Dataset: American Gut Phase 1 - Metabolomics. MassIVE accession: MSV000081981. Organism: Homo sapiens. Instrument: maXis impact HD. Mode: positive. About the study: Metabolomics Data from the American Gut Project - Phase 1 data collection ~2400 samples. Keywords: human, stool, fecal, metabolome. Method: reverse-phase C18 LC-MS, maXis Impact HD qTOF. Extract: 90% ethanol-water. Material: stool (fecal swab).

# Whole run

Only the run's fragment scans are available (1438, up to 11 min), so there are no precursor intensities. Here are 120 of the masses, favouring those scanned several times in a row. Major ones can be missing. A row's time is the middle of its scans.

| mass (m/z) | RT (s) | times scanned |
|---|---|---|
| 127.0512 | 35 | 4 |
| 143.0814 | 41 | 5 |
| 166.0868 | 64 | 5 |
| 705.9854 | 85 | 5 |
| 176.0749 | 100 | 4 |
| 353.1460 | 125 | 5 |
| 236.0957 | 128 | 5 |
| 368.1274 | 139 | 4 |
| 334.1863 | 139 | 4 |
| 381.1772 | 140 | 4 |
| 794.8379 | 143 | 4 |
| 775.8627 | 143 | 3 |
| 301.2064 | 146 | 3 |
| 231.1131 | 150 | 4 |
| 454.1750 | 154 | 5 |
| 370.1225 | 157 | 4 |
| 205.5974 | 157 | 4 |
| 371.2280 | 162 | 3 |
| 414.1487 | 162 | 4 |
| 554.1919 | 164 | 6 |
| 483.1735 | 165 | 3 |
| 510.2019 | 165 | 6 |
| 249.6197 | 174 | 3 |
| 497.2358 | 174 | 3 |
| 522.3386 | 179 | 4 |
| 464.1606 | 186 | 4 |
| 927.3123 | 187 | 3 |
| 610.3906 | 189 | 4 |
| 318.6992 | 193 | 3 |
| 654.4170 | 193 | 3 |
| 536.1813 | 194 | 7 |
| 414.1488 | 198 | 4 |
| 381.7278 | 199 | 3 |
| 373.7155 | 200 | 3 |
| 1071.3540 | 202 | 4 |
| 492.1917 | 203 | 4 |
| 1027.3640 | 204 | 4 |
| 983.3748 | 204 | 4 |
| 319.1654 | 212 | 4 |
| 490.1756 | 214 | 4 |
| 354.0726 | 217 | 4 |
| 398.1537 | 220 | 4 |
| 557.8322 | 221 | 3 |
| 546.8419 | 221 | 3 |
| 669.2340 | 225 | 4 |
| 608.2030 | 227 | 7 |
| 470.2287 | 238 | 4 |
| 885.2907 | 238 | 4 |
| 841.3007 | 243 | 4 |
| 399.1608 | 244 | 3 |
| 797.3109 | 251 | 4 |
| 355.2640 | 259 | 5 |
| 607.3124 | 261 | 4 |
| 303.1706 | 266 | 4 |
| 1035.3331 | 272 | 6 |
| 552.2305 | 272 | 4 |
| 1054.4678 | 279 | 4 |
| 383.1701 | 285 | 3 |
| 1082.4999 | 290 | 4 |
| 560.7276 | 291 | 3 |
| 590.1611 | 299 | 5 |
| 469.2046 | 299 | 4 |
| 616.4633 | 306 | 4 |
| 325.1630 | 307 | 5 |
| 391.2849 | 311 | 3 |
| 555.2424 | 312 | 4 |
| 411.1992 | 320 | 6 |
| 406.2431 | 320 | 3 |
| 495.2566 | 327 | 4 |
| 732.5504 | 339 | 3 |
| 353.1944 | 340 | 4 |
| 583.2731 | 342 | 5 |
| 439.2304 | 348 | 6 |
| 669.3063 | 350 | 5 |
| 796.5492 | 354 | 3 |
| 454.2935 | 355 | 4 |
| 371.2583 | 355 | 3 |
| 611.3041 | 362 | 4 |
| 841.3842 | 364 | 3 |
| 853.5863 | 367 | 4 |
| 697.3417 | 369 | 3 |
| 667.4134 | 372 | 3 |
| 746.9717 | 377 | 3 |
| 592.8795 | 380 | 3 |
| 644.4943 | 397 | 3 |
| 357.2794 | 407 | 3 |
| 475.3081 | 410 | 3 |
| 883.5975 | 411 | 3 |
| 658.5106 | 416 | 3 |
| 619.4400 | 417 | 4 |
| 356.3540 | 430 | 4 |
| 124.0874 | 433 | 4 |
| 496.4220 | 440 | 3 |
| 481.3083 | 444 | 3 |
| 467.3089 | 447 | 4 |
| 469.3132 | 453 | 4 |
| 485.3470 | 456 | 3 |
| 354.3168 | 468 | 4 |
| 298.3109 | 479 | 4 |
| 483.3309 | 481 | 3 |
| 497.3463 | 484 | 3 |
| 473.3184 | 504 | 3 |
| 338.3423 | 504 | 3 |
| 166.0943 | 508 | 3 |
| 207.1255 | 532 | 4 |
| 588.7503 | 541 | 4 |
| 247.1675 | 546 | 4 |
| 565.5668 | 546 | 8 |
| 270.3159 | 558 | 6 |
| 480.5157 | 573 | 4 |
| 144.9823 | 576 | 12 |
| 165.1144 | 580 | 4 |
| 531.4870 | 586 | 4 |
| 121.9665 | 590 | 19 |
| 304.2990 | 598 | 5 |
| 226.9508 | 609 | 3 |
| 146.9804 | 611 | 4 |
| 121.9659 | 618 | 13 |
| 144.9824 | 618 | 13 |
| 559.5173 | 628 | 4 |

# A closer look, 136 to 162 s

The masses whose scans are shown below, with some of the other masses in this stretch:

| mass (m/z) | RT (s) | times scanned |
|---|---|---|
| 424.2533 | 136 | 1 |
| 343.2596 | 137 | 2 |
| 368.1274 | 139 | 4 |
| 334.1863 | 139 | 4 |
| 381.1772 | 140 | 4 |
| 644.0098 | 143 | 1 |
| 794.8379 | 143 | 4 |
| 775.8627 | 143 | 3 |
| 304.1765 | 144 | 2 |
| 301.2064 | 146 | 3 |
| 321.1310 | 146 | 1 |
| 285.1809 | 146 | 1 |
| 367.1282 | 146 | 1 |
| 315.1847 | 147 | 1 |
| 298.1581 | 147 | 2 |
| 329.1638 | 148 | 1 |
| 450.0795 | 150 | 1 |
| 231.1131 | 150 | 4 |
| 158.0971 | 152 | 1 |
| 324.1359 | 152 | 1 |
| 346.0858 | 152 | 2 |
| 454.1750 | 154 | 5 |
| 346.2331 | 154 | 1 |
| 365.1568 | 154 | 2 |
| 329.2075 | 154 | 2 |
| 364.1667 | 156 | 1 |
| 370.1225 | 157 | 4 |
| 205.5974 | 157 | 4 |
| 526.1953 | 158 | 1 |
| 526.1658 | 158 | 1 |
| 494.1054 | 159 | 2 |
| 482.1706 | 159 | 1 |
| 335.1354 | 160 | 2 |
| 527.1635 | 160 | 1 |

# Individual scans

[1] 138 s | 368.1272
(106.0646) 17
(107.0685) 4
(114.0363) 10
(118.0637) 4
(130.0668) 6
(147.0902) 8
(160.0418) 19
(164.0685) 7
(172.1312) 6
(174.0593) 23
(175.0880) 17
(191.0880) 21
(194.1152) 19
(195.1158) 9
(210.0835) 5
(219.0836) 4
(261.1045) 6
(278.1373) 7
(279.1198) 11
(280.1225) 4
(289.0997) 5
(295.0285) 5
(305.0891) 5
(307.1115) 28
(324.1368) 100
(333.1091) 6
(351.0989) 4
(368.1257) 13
C16H22N3O5S+; most likely C16H21N3O5S as [M+H]+. No structure assigned. Likely class: Carboxylic acids and derivatives. A better scan would help confirm this.
Candidates for C16H21N3O5S [M+H]+, with the chance of each: CC1(C)SC(C(NC(=O)C(N)c2ccccc2)C(=O)O)NC1C(=O)O, p=0.46 | none of these, p=0.54

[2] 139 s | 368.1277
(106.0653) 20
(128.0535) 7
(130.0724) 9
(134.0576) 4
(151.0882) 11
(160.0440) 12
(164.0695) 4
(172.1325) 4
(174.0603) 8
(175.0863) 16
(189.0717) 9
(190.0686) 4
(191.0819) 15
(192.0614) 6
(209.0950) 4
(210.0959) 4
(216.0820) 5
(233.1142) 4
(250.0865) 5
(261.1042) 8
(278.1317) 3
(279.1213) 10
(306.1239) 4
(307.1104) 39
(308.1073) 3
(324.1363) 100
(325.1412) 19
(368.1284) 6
C16H22N3O5S+; most likely C16H21N3O5S as [M+H]+. No structure assigned. Likely class: Carboxylic acids and derivatives.
Candidates for C16H21N3O5S [M+H]+, with the chance of each: CC1(C)SC(C(NC(=O)C(N)c2ccccc2)C(=O)O)NC1C(=O)O, p=0.51 | none of these, p=0.49

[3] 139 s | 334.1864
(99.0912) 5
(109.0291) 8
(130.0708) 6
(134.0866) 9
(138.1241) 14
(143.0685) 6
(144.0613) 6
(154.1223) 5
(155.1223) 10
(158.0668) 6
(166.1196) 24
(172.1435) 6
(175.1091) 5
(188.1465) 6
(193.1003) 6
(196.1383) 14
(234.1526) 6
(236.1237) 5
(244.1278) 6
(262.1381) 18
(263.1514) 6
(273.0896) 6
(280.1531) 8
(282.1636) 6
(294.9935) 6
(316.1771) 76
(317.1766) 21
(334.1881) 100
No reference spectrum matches. No confident formula. Precursor loses 3 H2O to 280.1531. Fragments with one fitting formula: 172.1435 C8H18N3O+, 109.0291 C6H5O2+, 99.0912 C5H11N2+.

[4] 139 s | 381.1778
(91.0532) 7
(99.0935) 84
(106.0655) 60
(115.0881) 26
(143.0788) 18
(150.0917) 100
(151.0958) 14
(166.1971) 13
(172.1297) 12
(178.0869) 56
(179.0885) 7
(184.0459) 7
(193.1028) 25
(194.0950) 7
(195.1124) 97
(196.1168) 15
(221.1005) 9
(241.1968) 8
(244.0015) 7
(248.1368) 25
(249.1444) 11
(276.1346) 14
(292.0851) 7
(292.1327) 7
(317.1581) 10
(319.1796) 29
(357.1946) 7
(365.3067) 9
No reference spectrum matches. No confident formula. Fragments with one fitting formula: 150.0917 C9H12NO+, 106.0655 C7H8N+, 91.0532 C7H7+.

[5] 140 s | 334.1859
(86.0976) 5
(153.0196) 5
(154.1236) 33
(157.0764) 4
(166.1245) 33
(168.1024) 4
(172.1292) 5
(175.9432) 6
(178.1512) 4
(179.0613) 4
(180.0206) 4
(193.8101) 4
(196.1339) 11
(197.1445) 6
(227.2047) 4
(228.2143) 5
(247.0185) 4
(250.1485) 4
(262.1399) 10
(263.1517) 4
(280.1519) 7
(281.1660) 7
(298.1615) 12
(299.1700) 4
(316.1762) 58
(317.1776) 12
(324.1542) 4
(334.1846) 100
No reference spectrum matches. No confident formula. Precursor loses H2O to 316.1762, C6H12O6 to 154.1236. Fragments with one fitting formula: 168.1024 C9H14NO2+.

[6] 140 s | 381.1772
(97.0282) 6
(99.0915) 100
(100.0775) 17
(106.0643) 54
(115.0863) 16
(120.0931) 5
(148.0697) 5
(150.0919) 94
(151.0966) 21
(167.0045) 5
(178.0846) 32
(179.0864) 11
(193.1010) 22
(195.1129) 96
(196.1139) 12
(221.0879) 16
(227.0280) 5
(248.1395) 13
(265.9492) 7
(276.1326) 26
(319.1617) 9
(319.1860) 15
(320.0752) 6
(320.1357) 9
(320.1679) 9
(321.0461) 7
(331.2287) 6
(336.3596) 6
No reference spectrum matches. No confident formula. Fragments with one fitting formula: 150.0919 C9H12NO+, 115.0863 C5H11N2O+, 106.0643 C7H8N+, 99.0915 C5H11N2+.

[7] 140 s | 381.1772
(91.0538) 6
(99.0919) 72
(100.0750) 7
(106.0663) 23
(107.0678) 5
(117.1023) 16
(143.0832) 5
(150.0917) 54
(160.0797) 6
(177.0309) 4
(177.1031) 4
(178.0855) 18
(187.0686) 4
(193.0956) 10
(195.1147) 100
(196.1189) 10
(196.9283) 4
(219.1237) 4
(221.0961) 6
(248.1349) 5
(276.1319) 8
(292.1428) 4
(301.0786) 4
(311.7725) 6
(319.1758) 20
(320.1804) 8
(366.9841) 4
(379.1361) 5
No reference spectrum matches. No confident formula. Fragments with one fitting formula: 150.0917 C9H12NO+, 117.1023 C5H13N2O+, 99.0919 C5H11N2+, 91.0538 C7H7+.

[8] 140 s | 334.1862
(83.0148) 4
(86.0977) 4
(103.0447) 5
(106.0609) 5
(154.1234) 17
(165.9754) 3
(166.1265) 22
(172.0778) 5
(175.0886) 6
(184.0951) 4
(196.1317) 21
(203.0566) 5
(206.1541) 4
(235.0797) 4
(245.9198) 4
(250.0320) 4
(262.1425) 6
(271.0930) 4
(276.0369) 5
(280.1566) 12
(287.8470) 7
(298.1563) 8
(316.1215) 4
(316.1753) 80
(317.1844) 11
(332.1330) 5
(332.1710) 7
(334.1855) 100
C15H28NO7+; most likely C15H27NO7 as [M+H]+. No structure assigned. A better scan would help confirm this.

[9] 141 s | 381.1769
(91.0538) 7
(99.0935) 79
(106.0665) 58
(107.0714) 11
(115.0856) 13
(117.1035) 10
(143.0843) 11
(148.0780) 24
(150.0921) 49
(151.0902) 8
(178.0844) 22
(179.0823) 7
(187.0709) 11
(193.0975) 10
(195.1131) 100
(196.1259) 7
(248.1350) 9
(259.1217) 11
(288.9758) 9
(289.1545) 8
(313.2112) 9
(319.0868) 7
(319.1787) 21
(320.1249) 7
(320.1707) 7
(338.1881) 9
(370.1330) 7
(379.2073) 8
Ion formula probably C17H25N4O6+. A better scan would help confirm this.

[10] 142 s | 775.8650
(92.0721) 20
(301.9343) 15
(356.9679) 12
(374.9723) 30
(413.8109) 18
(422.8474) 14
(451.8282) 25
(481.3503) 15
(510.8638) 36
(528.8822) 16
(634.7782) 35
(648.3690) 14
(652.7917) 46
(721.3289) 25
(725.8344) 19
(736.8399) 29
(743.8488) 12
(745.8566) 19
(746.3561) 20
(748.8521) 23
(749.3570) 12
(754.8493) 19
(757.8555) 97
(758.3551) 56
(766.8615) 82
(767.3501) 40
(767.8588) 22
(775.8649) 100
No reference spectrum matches. No confident formula. Precursor loses H2O to 757.8555, HCN to 748.8521, CH2O to 745.8566.

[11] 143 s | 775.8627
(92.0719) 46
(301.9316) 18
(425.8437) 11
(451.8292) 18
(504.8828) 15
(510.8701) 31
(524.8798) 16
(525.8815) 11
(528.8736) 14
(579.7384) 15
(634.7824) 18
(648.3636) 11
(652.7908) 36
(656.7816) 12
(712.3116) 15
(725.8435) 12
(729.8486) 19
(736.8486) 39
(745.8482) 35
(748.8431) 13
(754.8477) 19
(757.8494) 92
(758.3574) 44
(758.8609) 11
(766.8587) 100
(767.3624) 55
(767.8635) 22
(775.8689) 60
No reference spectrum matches. No confident formula. Precursor loses H2O to 757.8494, CH2O to 745.8482.

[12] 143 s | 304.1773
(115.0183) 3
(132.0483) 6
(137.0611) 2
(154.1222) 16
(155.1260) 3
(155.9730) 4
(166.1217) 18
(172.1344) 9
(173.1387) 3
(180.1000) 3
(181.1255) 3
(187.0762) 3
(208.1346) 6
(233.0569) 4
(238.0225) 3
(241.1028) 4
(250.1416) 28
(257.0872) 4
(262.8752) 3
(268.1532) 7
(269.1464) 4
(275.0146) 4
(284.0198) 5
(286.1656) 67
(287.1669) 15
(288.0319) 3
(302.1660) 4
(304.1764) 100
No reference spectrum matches. Candidate ion formulas, none certain: C14H26NO6+, score 0.54. Top candidate: [M+H]+ of C14H25NO6. Precursor loses H2O to 286.1656, C5H8O4 to 172.1344.

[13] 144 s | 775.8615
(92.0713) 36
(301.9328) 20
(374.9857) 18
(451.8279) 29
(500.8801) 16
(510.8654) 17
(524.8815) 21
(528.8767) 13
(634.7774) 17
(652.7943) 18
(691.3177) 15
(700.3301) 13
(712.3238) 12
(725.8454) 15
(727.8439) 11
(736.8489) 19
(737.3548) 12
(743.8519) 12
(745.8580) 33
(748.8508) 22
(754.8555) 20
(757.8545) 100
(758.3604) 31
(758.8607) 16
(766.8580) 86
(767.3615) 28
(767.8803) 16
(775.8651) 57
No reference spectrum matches. No confident formula. Precursor loses HCN to 748.8508. Fragments with one fitting formula: 92.0713 C3H10NO2+.

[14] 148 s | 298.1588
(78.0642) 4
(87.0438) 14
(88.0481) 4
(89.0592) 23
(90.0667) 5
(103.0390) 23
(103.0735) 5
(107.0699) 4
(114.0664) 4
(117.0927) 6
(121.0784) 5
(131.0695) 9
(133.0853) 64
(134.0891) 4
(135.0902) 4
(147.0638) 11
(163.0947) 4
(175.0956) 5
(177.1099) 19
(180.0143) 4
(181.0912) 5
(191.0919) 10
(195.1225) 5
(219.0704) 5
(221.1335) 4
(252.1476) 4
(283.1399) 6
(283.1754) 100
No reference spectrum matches. No confident formula. Fragments with one fitting formula: 89.0592 C4H9O2+, 87.0438 C4H7O2+.

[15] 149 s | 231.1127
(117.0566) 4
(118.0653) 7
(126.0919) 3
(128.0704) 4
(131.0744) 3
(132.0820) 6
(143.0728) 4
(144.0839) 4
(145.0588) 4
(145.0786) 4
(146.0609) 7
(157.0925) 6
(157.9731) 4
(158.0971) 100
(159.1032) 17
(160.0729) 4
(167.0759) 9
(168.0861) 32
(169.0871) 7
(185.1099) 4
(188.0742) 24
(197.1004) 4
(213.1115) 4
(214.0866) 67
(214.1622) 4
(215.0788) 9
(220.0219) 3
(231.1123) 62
C13H15N2O2+; most likely C13H14N2O2 as [M+H]+. No structure assigned.
Candidates for C13H14N2O2 [M+H]+, with the chance of each: Tetrahydroharman-3-carboxylic acid, CC1NC(C(=O)O)Cc2c1[nH]c1ccccc21, p=0.33 | CC1Cc2c([nH]c3ccccc23)C(C(=O)O)N1, p=0.04 | none of these, p=0.63

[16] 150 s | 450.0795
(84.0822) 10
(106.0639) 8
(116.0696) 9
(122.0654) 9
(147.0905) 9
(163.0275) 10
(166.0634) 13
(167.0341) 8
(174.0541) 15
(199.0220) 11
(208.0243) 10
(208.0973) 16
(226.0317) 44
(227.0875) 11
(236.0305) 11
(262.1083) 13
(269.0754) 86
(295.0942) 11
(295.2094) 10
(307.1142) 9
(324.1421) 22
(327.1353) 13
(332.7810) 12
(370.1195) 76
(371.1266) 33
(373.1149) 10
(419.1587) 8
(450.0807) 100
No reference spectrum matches. No confident formula. Fragments with one fitting formula: 116.0696 C5H10NO2+.

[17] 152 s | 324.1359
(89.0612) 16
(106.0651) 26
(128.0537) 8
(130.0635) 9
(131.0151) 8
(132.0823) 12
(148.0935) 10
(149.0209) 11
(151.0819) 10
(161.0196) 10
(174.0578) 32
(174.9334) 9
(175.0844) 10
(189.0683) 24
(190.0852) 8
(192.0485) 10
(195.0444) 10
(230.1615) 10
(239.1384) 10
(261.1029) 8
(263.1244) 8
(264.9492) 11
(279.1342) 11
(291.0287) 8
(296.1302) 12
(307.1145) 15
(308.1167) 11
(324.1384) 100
Ion formula probably C15H22N3O3S+.

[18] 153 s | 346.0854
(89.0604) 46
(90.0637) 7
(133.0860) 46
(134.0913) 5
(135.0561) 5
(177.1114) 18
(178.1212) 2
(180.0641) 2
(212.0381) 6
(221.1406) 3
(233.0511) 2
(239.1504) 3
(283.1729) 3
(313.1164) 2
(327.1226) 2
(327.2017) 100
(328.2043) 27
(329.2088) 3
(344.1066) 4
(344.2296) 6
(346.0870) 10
Ion formula C16H16N3O4S+; adduct and structure open. A better scan would help confirm this. Much of the strong signal is not assigned to this ion.

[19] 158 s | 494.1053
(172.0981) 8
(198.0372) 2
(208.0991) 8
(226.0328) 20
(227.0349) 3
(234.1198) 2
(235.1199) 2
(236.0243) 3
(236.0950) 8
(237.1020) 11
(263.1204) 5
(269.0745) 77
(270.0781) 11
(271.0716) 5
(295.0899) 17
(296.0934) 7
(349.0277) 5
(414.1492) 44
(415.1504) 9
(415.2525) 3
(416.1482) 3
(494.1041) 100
C21H24N3O7S2+; most likely C21H23N3O7S2 as [M+H]+. No structure assigned.

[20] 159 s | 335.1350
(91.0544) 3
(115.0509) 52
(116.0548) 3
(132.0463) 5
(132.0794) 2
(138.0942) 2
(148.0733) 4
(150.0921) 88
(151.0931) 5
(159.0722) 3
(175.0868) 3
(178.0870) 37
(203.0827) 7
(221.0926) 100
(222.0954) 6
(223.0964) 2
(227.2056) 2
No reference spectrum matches. Candidate ion formulas, none certain: C15H19N4O5+, score 0.28. Fragments with one fitting formula: 150.0921 C9H12NO+.

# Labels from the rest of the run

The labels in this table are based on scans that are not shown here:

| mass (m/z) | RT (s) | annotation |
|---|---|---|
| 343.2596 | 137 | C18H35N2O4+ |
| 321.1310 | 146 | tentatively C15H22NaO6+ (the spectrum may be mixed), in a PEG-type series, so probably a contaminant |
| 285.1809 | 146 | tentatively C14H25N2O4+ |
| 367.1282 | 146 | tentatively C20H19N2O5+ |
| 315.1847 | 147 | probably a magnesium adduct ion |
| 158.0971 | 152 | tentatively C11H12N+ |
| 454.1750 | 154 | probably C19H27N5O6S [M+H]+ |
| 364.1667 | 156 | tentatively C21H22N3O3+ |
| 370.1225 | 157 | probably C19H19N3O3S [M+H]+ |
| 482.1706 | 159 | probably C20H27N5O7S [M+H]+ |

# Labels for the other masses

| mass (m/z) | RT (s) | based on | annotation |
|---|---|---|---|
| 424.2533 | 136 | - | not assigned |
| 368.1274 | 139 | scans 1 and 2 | probably C16H21N3O5S [M+H]+ |
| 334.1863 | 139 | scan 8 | probably C15H27NO7 [M+H]+ |
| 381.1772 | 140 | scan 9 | tentatively C17H25N4O6+ |
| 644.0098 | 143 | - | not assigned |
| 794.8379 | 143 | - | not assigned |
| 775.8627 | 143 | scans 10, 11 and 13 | not assigned |
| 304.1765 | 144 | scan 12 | not assigned |
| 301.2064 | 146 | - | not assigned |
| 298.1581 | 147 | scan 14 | not assigned |
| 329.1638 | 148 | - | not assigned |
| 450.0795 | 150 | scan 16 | not assigned |
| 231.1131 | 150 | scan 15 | probably C13H14N2O2 [M+H]+ |
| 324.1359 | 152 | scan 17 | tentatively C15H22N3O3S+ |
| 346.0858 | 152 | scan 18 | probably C16H16N3O4S+ (the spectrum may be mixed) |
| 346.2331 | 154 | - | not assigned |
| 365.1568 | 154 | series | likely a PEG-type polymer or detergent, in a series 44.026 Da apart in neutral mass |
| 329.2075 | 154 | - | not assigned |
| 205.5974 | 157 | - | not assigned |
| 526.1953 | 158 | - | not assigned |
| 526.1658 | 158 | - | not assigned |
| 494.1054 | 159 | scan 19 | probably C21H23N3O7S2 [M+H]+ |
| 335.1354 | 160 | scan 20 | not assigned |
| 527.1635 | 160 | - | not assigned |